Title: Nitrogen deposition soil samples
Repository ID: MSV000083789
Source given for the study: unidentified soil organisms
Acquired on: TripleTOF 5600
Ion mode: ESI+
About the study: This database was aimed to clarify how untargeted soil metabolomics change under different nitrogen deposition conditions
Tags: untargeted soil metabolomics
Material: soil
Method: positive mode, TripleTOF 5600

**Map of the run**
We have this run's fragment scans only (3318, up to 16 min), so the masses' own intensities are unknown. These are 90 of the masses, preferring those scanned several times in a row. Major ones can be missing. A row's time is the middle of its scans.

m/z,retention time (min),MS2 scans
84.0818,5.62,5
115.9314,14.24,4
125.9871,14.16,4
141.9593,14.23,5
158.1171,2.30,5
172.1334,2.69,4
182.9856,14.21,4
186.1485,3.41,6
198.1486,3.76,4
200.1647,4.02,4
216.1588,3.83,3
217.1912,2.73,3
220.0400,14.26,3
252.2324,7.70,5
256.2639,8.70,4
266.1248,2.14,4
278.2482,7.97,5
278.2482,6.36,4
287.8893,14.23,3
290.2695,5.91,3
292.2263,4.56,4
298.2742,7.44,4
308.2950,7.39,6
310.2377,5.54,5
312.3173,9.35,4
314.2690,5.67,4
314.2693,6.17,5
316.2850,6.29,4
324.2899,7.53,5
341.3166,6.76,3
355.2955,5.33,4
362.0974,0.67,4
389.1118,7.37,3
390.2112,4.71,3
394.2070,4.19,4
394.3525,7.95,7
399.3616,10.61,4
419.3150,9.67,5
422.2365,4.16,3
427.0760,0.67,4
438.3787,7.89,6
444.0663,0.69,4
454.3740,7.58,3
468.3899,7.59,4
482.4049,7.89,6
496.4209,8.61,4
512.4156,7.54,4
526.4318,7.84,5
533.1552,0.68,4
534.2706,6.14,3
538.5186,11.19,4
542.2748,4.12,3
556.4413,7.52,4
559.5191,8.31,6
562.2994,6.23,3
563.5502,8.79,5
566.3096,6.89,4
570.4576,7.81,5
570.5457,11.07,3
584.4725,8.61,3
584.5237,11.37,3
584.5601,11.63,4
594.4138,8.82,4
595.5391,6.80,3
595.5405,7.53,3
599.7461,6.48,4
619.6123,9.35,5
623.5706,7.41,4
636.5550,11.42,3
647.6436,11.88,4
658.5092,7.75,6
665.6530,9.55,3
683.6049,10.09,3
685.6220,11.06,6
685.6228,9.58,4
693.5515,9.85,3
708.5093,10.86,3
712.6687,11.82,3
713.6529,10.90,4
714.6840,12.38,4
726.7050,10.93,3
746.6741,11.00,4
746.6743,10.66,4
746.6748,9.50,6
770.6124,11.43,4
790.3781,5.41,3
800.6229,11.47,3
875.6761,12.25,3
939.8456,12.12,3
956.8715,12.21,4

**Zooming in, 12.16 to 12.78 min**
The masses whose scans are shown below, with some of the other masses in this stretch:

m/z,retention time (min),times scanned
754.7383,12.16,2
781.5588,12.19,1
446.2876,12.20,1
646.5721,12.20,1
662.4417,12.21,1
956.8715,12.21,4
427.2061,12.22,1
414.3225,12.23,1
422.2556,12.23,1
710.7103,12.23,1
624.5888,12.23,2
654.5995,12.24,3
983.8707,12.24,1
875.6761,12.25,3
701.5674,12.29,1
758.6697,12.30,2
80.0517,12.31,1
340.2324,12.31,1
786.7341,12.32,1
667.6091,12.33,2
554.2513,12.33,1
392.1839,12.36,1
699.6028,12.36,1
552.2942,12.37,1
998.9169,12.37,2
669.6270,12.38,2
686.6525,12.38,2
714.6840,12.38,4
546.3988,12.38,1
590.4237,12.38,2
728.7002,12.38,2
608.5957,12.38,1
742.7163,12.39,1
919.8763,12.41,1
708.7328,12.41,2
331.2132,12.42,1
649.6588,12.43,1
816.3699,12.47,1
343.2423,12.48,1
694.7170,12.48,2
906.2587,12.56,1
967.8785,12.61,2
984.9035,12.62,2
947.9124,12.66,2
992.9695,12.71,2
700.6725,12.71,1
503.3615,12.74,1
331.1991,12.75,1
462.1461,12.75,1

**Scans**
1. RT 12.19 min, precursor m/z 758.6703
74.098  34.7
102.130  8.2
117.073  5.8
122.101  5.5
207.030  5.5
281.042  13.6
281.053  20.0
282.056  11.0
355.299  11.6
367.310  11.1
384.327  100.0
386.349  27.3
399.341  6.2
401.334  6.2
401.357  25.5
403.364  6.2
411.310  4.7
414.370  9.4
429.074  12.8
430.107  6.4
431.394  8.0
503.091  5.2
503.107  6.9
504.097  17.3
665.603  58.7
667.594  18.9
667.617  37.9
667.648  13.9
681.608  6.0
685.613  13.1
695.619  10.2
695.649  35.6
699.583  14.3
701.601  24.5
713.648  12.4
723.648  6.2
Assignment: Mass differences fit CH3NO to 713.648. Fragments with one fitting formula: 74.098 C4H12N+.

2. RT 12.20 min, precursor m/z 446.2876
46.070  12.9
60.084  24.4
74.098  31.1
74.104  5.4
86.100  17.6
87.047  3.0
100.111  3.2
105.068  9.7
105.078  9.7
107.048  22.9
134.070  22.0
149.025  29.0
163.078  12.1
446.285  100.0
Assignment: Fragments with one fitting formula: 100.111 C6H14N+, 74.098 C4H12N+.

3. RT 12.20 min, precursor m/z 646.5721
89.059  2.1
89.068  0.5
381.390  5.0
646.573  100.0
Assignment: Ion formula C39H77NNaO4+; adduct and structure open. This ion alone may not settle the call.

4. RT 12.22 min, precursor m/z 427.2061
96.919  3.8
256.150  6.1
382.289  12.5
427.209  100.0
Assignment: Ion formula C23H32NaO6+; adduct and structure open. This ion alone may not settle the call.

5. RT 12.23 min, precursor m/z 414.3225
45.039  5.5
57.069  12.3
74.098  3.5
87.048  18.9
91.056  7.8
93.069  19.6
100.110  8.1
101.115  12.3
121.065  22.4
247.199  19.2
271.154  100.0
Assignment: Ion formula probably C23H44NO5+. This scan alone may not settle the call. Confidence 0.72.
Peak formulas, by exact mass: 271.154: C14H23O5+ loss of C9H21N; 121.065: C8H9O+; 93.069: C7H9+; 91.056: C7H7+; 57.069: C4H9+

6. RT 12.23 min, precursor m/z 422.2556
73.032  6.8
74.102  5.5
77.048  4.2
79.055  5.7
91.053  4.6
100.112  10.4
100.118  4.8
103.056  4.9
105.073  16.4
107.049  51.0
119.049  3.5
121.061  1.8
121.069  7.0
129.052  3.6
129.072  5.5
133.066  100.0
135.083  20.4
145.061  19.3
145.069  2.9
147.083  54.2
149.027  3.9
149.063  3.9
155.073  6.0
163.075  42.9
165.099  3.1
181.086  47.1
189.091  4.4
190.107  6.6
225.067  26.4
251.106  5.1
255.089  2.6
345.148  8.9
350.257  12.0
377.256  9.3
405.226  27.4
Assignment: Ion C23H36NO6+, likely [M+NH4]+ of C23H32O6; structure open. Confidence 0.84.
Peak formulas, by exact mass: 405.226: C23H33O6+ loss of NH3; 190.107: C8H16NO4+; 189.091: C12H13O2+; 181.086: C10H13O3+; 163.075: C10H11O2+; 133.066: C9H9O+; 107.049: C7H7O+; 91.053: C7H7+; 79.055: C6H7+

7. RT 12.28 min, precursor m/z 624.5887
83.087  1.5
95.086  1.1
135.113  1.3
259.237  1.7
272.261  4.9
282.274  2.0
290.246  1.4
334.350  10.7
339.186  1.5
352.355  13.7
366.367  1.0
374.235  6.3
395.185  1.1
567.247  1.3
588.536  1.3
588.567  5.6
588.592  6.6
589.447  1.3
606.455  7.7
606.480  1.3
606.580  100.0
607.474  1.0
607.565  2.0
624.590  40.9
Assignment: Tentatively the lipid Cer 39:1;O3 (C39H77NO4, [M+H]+). Confidence 0.53.
Peak formulas, by exact mass: 624.590: C39H78NO4+ precursor; 606.580: C39H76NO3+ loss of H2O; 588.567: C39H74NO2+ loss of 2 H2O; 352.355: C23H46NO+; 334.350: C23H44N+; 272.261: C16H34NO2+

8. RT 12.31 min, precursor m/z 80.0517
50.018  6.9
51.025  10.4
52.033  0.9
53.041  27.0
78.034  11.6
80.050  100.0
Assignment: Ion formula C5H6N+; adduct and structure open.

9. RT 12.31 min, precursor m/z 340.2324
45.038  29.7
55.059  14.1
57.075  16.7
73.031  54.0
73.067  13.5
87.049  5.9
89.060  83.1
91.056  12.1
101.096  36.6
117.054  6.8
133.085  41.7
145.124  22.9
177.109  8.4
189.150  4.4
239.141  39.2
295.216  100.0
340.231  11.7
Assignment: Fragments with one fitting formula: 117.054 C5H9O3+, 89.060 C4H9O2+. Often a marker: 89.060 (polyethylene glycol unit); isomers are possible.

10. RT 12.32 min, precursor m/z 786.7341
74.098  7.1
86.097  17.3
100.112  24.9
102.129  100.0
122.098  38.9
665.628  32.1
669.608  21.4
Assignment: Fragments with one fitting formula: 122.098 C8H12N+, 102.129 C6H16N+, 100.112 C6H14N+, 86.097 C5H12N+. Often a marker: 86.097 (leucine or isoleucine immonium); isomers are possible.

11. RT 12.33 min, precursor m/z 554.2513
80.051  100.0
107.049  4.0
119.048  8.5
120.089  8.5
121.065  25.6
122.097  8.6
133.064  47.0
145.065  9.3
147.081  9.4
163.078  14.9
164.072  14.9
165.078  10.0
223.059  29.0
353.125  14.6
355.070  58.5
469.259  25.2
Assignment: Fragments with one fitting formula: 122.097 C8H12N+, 80.051 C5H6N+.

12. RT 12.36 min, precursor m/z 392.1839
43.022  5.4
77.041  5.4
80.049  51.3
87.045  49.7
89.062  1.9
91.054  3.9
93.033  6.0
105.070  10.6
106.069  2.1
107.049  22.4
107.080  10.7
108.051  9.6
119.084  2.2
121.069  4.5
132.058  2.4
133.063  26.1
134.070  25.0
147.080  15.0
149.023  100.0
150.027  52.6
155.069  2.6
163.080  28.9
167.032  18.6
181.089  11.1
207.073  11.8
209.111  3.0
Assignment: Fragments with one fitting formula: 107.080 C3H11N2O2+, 87.045 C4H7O2+.

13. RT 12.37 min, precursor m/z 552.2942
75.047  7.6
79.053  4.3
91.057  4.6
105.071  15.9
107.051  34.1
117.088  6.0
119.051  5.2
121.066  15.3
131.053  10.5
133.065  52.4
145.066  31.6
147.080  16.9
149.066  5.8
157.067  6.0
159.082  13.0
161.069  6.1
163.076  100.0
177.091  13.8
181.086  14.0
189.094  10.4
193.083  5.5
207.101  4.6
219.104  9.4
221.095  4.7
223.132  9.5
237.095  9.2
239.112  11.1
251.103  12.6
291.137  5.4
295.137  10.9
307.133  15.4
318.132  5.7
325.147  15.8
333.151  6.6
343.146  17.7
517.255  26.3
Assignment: Mass differences fit H2O + NH3 to 517.255. Fragments with one fitting formula: 105.071 C8H9+.

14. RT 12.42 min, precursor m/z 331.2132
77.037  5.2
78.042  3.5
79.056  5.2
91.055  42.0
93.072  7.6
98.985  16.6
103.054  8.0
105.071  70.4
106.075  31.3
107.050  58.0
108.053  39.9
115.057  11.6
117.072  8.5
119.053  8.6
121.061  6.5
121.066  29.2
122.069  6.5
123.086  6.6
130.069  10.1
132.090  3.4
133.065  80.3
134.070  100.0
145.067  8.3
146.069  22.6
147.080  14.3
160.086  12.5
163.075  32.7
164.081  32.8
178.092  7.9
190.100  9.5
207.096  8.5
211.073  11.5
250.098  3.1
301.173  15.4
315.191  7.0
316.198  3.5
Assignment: Fragments with one fitting formula: 105.071 C8H9+, 91.055 C7H7+, 79.056 C6H7+. Often a marker: 91.055 (benzyl or tropylium); isomers are possible.

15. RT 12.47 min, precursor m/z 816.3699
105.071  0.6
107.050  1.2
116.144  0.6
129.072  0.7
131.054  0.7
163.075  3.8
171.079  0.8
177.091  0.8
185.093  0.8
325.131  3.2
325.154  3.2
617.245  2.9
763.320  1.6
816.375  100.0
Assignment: Fragments with one fitting formula: 116.144 C7H18N+, 105.071 C8H9+.

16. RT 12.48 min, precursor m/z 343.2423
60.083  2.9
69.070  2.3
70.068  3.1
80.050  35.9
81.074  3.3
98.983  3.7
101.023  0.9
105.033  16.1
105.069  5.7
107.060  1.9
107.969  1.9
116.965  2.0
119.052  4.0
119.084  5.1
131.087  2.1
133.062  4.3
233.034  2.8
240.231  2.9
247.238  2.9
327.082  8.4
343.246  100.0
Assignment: Tentative formulas, best first: C18H35N2O2S+ 0.15. Fragments with one fitting formula: 80.050 C5H6N+, 69.070 C5H9+.

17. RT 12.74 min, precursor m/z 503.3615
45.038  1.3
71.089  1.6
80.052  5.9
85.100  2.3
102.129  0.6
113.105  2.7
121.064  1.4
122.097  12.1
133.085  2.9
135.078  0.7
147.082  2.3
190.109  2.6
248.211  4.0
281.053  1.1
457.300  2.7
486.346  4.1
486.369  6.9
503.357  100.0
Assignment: Fragments with one fitting formula: 122.097 C8H12N+, 102.129 C6H16N+, 85.100 C6H13+.

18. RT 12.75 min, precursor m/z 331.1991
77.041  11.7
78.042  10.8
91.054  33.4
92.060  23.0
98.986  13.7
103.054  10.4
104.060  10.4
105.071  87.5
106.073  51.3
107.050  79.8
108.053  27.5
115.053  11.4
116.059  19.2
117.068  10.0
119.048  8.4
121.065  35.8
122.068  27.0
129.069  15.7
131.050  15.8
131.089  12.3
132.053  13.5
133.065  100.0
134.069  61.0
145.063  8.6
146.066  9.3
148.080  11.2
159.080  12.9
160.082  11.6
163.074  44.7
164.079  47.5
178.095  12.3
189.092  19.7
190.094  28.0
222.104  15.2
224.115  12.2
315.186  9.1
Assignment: Fragments with one fitting formula: 105.071 C8H9+.

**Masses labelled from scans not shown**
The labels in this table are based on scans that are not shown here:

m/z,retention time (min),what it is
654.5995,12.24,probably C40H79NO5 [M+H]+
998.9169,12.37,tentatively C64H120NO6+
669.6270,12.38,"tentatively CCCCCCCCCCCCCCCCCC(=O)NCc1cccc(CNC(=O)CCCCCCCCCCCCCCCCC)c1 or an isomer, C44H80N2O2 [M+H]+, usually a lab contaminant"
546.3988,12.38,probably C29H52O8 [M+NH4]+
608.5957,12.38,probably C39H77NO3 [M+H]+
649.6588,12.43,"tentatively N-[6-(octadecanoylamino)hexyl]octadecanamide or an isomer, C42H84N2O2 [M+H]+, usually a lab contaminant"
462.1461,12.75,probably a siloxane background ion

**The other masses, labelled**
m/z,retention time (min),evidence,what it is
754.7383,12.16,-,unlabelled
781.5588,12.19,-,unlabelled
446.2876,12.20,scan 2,unlabelled
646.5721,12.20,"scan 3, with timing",probably [M+Na]+ of the molecule that gives 624.5888 (tentatively Cer 39:1;O3)
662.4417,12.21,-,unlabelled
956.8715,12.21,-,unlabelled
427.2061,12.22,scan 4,probably C23H32NaO6+
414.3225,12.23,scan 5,tentatively C23H44NO5+
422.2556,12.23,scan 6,probably C23H32O6 [M+NH4]+
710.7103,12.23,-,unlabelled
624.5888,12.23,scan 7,"tentatively Cer 39:1;O3, C39H77NO4 [M+H]+"
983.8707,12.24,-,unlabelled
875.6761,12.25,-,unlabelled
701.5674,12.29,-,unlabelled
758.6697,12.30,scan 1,unlabelled
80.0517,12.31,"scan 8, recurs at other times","probably C5H6N+ (perhaps background, or a peak's tail)"
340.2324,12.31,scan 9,unlabelled
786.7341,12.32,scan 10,unlabelled
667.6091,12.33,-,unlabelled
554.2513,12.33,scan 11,unlabelled
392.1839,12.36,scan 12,unlabelled
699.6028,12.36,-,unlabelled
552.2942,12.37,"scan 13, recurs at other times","unlabelled (perhaps background, or a peak's tail)"
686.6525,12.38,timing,"probably [M+NH4]+ of the molecule that gives 669.6270 (C44H80N2O2), usually a lab contaminant"
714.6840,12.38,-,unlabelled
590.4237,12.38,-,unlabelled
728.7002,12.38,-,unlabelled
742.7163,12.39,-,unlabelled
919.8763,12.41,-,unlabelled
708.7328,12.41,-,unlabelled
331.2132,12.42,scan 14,unlabelled
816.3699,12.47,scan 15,unlabelled
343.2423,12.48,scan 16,unlabelled
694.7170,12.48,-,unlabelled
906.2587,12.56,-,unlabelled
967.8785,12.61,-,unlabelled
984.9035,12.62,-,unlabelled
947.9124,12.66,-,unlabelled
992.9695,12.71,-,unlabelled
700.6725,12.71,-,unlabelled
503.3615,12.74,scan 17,unlabelled
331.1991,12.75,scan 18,unlabelled

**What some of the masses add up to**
- At 12.23 min, 2 masses probably come from one molecule, tentatively Cer 39:1;O3 (C39H77NO4): 624.5888 [M+H]+ and 646.5721 [M+Na]+.
- At 12.38 min, 2 masses probably come from one molecule, tentatively CCCCCCCCCCCCCCCCCC(=O)NCc1cccc(CNC(=O)CCCCCCCCCCCCCCCCC)c1 or an isomer (C44H80N2O2), usually a lab contaminant: 669.6270 [M+H]+ and 686.6525 [M+NH4]+.